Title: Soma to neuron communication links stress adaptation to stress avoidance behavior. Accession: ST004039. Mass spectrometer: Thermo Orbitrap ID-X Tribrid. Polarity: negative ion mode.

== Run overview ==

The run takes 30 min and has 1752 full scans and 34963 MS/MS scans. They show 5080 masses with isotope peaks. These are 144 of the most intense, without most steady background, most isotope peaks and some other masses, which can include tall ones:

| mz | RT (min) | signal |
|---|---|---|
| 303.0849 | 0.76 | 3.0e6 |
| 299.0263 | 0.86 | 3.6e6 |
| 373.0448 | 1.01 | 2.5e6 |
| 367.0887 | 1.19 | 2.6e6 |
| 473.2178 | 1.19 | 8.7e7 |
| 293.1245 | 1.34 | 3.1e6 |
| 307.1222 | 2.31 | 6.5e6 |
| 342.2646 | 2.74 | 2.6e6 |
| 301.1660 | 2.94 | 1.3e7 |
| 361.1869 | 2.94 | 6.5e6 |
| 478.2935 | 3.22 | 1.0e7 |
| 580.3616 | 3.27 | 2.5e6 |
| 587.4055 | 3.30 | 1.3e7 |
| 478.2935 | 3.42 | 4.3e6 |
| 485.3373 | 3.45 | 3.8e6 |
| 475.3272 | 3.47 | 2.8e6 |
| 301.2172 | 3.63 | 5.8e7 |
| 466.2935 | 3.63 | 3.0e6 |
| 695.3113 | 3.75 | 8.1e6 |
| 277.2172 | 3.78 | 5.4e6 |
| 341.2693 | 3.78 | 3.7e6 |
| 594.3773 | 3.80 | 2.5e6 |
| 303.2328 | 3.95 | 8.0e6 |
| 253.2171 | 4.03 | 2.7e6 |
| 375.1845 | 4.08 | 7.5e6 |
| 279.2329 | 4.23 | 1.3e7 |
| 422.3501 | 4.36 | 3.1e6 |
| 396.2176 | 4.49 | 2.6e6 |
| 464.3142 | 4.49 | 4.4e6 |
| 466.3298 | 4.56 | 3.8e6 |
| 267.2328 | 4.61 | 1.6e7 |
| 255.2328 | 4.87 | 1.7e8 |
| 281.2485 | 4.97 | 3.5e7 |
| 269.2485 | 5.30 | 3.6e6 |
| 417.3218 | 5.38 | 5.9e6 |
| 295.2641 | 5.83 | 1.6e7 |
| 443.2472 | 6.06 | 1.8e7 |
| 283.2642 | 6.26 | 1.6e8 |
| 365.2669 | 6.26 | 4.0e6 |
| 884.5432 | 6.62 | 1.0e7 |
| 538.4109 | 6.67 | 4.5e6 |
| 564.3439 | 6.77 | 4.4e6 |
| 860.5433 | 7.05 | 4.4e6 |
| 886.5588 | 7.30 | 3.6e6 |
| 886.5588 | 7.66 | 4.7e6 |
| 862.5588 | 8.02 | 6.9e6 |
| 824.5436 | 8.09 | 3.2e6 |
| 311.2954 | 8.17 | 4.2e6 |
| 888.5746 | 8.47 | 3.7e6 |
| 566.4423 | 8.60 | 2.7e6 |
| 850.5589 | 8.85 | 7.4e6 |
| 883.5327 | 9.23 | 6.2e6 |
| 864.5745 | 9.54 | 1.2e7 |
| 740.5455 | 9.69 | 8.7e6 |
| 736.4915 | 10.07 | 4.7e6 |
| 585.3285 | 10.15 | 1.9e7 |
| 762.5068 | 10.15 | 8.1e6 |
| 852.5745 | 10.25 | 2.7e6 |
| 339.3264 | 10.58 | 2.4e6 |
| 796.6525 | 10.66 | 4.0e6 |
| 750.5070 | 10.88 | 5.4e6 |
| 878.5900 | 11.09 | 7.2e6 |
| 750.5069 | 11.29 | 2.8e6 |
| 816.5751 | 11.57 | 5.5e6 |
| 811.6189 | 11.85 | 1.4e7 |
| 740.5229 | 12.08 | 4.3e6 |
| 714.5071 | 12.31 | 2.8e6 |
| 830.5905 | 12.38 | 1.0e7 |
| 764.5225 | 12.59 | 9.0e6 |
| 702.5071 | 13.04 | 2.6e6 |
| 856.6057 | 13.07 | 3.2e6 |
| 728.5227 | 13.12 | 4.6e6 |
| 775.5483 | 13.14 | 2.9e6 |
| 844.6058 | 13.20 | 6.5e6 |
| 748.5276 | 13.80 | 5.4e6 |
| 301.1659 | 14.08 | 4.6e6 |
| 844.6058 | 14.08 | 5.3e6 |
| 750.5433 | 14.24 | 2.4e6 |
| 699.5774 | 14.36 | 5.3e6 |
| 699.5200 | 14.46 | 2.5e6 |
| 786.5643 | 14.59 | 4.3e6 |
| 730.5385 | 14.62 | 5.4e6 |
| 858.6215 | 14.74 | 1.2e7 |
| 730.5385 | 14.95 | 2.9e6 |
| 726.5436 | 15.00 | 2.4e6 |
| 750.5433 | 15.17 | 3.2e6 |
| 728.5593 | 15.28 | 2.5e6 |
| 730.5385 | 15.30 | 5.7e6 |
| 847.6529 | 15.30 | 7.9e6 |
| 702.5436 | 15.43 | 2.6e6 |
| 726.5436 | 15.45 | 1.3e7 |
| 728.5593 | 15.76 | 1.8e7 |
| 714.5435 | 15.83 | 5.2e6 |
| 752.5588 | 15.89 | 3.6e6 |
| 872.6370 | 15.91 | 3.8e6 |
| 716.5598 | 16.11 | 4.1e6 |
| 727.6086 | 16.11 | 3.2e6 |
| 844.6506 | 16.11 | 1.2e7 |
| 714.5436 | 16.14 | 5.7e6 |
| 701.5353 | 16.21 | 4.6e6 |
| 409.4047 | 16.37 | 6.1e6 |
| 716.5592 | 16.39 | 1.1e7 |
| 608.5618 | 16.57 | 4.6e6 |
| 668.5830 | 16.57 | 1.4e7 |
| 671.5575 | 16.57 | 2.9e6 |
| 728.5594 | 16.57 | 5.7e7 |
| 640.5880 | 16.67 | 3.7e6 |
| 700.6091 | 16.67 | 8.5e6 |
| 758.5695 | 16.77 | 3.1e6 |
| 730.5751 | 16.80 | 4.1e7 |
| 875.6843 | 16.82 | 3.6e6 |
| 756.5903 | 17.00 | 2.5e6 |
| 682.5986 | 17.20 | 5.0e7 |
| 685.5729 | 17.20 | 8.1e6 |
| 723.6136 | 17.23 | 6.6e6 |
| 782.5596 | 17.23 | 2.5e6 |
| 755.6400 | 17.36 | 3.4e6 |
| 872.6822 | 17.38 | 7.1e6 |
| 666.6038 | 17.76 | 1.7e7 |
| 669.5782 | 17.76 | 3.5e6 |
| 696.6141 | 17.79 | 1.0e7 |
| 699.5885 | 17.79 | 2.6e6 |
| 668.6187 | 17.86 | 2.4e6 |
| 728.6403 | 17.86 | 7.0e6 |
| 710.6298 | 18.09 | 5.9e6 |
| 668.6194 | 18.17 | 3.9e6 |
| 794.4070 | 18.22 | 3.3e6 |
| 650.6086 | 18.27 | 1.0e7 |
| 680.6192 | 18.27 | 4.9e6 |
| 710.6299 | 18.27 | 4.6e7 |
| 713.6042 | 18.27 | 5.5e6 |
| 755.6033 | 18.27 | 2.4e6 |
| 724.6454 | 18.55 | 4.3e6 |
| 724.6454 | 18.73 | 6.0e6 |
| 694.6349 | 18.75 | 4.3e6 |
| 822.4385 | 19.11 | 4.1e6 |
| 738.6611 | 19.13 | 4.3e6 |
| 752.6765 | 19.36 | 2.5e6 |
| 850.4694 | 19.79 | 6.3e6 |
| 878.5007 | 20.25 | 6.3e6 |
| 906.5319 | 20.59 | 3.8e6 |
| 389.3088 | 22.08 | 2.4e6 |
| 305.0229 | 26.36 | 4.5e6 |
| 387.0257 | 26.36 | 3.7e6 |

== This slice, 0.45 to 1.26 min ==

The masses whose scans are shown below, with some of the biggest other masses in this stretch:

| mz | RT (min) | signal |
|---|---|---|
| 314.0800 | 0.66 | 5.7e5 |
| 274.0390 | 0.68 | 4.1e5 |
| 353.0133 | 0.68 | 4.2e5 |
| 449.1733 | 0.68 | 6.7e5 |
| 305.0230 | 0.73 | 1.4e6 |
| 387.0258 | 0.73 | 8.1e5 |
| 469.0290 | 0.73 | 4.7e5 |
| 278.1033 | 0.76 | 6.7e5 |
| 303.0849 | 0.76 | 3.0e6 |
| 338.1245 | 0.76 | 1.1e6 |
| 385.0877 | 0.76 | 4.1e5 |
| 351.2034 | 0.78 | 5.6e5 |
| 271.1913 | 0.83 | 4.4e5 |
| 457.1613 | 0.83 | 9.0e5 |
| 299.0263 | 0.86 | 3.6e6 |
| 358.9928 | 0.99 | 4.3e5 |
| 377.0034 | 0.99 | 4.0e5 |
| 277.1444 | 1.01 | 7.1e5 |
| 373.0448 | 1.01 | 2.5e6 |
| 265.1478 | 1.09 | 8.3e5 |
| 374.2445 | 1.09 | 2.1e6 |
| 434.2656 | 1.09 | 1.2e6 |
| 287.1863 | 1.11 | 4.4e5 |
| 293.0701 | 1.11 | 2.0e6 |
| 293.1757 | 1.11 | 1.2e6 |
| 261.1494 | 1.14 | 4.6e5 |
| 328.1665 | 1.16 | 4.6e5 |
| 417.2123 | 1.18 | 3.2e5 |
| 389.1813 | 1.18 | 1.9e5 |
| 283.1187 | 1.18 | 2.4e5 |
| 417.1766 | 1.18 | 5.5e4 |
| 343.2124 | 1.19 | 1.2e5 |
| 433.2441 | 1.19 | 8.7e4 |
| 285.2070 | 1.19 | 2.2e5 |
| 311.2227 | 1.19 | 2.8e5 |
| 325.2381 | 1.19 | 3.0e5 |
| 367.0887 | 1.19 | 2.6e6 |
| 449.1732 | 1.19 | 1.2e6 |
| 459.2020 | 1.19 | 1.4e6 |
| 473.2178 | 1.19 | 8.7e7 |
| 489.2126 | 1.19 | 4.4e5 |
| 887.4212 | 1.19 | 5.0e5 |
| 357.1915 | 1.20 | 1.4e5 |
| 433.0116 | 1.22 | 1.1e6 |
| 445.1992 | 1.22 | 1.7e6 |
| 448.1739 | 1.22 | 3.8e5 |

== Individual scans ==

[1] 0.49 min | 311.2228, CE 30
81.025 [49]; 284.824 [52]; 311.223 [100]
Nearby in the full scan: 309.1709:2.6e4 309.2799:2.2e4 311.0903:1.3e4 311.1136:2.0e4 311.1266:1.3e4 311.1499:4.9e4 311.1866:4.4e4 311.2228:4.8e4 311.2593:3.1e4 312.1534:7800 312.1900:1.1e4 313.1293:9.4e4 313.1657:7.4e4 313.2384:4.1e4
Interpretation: Ion formula probably C18H31O4-. This scan alone may not settle the call. The spectrum may be mixed.

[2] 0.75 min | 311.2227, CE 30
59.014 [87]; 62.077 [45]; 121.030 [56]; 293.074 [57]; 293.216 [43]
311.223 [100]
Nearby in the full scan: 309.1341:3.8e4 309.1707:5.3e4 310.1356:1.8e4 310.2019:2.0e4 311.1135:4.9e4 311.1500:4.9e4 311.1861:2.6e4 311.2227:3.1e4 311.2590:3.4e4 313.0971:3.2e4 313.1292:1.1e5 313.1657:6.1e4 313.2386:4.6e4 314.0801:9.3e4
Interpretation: Ion formula C18H31O4-; adduct and structure open. The spectrum may be mixed.

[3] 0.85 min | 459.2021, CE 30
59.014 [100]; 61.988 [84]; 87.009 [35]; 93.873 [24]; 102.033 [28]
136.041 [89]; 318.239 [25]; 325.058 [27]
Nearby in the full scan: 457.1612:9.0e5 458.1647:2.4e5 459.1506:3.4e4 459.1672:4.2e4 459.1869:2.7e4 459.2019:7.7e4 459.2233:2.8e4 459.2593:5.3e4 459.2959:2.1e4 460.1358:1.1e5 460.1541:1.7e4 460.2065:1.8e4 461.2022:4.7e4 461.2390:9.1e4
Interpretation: Ion formula probably C25H31O8-. This scan alone may not settle the call. Some main peaks are unassigned, so the spectrum may be mixed. The spectrum may be mixed.

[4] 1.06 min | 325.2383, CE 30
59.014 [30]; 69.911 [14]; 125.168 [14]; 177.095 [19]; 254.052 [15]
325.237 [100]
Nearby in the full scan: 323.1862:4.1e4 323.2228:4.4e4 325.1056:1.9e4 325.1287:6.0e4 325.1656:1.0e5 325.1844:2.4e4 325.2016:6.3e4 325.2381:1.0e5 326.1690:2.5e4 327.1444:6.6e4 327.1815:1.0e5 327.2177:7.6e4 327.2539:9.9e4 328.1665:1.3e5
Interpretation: Ion formula probably C19H33O4-. The spectrum may be mixed.

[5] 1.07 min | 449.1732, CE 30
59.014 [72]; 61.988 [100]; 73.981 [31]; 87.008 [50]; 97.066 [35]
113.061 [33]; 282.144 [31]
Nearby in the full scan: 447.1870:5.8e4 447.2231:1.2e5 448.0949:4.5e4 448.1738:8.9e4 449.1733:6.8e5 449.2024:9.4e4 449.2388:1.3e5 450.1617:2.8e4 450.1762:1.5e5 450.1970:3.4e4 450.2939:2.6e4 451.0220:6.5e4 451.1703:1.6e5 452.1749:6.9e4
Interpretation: Ion formula probably C24H30ClO6-. Another ion of the same compound would help confirm this.

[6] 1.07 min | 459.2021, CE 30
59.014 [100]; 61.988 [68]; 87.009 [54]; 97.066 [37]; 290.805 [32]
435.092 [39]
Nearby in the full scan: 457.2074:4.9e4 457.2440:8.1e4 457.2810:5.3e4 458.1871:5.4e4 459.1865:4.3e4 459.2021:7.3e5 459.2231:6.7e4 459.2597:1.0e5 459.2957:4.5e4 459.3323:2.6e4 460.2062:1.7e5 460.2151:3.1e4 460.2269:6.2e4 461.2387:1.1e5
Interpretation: Ion formula probably C25H31O8-. This scan alone may not settle the call.

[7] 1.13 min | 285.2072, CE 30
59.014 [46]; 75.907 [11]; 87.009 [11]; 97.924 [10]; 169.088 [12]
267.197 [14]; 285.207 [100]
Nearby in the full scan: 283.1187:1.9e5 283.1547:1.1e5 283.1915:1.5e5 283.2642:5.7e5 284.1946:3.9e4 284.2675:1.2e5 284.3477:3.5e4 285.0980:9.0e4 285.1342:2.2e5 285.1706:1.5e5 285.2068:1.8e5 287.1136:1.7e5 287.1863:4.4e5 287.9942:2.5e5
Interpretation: Ion formula C16H29O4-; adduct and structure open.

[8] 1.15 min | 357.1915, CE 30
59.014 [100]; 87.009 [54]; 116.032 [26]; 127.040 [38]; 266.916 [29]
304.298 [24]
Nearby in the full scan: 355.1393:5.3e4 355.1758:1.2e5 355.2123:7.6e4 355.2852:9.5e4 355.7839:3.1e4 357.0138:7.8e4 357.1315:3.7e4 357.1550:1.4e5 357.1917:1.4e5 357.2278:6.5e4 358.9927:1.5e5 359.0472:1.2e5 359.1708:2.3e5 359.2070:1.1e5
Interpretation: Ion formula C18H29O7-; adduct and structure open.

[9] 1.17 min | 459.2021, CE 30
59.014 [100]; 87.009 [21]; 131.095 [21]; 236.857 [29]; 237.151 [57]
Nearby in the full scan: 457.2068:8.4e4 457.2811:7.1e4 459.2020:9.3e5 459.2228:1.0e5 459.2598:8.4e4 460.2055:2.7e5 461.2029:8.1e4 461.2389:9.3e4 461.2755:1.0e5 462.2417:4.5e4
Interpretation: Ion formula probably C25H31O8-.

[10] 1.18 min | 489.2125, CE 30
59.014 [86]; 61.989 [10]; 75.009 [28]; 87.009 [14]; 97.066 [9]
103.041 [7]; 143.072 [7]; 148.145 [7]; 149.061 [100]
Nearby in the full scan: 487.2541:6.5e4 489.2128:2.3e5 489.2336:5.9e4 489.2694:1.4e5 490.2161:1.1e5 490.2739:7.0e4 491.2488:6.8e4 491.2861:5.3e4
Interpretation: Ion formula probably C26H33O9-. This scan alone may not settle the call.

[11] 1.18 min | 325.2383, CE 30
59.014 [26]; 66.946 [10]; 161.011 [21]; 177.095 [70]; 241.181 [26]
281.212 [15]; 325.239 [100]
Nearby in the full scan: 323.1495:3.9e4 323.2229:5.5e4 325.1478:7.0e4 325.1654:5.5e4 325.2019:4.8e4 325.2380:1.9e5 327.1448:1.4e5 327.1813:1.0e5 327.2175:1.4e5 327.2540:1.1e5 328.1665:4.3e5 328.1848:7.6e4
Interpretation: Ion formula probably C19H33O4-. This scan alone may not settle the call.

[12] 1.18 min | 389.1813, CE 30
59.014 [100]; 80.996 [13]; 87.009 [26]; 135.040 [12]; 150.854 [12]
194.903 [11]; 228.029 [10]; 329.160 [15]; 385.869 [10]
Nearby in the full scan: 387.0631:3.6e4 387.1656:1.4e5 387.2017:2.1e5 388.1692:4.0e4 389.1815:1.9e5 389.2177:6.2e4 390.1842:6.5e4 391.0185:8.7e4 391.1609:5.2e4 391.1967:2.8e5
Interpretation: Ion formula C18H29O9-; adduct and structure open. This scan alone may not settle the call.

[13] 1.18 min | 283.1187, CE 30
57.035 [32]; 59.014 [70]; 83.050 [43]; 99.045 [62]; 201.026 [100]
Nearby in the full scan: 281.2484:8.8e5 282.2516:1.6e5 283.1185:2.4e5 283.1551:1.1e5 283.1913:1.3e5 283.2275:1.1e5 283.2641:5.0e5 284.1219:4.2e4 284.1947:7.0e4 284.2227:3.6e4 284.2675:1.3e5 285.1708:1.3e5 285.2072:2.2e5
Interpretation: Ion formula probably C14H19O6-. This scan alone may not settle the call. The spectrum may be mixed.

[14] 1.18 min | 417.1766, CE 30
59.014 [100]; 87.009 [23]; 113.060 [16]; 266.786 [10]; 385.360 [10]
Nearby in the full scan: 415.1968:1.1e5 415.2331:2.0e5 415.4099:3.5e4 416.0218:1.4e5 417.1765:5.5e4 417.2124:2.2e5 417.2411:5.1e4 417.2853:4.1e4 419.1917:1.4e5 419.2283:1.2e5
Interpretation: Ion formula C19H29O10-; adduct and structure open. This scan alone may not settle the call. The spectrum may be mixed.

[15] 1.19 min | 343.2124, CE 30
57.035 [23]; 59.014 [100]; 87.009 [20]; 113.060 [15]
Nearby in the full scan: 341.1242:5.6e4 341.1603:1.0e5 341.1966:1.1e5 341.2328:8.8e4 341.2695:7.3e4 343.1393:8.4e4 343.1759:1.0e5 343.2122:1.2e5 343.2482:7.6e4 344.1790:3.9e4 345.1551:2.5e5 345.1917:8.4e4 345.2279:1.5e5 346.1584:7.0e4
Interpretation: Assigned ions: 87.009 C3H3O3-, 59.014 C2H3O2-, 57.035 C3H5O-. Ion formula C18H31O6-; adduct and structure open.

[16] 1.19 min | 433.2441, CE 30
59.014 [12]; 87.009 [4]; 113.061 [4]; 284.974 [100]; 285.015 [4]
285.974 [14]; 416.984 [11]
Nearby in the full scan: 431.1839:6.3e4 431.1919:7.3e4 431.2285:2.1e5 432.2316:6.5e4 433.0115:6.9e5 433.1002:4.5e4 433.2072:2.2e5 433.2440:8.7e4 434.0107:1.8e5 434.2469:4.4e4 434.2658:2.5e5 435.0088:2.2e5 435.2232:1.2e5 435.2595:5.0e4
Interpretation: Ion formula probably C21H37O9-. The call may need more than this one scan. Some main peaks are unassigned, so the spectrum may be mixed. The spectrum may be mixed.

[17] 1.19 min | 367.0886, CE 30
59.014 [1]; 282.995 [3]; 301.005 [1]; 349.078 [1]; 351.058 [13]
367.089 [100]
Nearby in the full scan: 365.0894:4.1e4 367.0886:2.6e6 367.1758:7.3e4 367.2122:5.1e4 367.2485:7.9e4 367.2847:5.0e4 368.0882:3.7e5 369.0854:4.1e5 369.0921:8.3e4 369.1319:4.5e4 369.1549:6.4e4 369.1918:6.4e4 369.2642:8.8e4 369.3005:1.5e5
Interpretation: Reads as metal adduct ion.

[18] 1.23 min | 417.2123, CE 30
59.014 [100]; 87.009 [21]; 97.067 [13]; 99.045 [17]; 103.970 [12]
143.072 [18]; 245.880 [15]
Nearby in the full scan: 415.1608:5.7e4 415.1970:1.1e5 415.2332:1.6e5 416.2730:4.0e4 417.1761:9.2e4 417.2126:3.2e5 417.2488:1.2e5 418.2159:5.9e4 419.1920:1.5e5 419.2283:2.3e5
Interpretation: Ion formula C20H33O9-; adduct and structure open.

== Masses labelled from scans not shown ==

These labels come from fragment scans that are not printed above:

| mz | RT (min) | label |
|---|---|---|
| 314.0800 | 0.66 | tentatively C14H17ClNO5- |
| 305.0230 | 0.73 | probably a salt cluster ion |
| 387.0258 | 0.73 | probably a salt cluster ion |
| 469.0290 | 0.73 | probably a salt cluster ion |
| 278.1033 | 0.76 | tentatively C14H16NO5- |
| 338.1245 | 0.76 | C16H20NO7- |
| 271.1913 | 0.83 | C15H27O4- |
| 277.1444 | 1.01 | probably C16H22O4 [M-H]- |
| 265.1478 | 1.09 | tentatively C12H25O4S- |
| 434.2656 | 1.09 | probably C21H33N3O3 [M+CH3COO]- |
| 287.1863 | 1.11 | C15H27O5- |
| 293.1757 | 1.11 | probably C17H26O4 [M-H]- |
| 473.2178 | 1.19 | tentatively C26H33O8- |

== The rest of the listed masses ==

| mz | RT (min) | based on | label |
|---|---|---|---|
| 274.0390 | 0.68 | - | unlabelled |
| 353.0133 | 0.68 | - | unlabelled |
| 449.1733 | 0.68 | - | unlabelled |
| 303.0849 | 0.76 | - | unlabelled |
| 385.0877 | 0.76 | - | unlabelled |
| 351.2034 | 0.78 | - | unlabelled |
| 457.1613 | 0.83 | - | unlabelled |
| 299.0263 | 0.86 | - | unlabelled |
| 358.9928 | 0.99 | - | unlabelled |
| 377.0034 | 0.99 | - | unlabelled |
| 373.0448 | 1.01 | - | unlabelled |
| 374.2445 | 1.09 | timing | probably [M-H]- of the molecule that gives 434.2656 (C21H33N3O3) |
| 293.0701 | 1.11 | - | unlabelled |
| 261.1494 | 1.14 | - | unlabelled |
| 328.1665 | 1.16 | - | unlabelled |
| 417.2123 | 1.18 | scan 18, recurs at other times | C20H33O9- (perhaps background, or a peak's tail) |
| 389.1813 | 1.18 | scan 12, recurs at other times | probably C18H29O9- (perhaps background, or a peak's tail) |
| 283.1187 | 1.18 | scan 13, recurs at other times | tentatively C14H19O6- (the spectrum may be mixed) (perhaps background, or a peak's tail) |
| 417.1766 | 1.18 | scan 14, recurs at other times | probably C19H29O10- (the spectrum may be mixed) (perhaps background, or a peak's tail) |
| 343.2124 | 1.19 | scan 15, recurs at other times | C18H31O6- (perhaps background, or a peak's tail) |
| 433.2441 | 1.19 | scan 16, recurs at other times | tentatively C21H37O9- (the spectrum may be mixed) (perhaps background, or a peak's tail) |
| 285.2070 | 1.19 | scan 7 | C16H29O4- |
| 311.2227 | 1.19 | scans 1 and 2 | tentatively C18H31O4- (the spectrum may be mixed) |
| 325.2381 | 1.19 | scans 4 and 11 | tentatively C19H33O4- (the spectrum may be mixed) |
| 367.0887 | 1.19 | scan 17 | probably a metal adduct ion |
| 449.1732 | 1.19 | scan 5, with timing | probably [M+Cl]- of the molecule that gives 473.2178 (tentatively C24H30O6) |
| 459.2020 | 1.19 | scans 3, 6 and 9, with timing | probably [M+HCOO]- of the molecule that gives 473.2178 (tentatively C24H30O6) |
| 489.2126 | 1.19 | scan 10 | tentatively C26H33O9- |
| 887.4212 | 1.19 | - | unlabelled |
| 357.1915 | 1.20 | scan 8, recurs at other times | C18H29O7- (perhaps background, or a peak's tail) |
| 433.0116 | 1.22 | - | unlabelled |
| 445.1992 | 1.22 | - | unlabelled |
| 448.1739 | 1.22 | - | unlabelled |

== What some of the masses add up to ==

- At 1.09 min, 2 masses probably come from one molecule, C21H33N3O3: 434.2656 [M+CH3COO]- and 374.2445 [M-H]-.
- At 1.19 min, 3 masses probably come from one molecule, C24H30O6: 473.2178 [M+CH3COO]-, 459.2020 [M+HCOO]- and 449.1732 [M+Cl]-.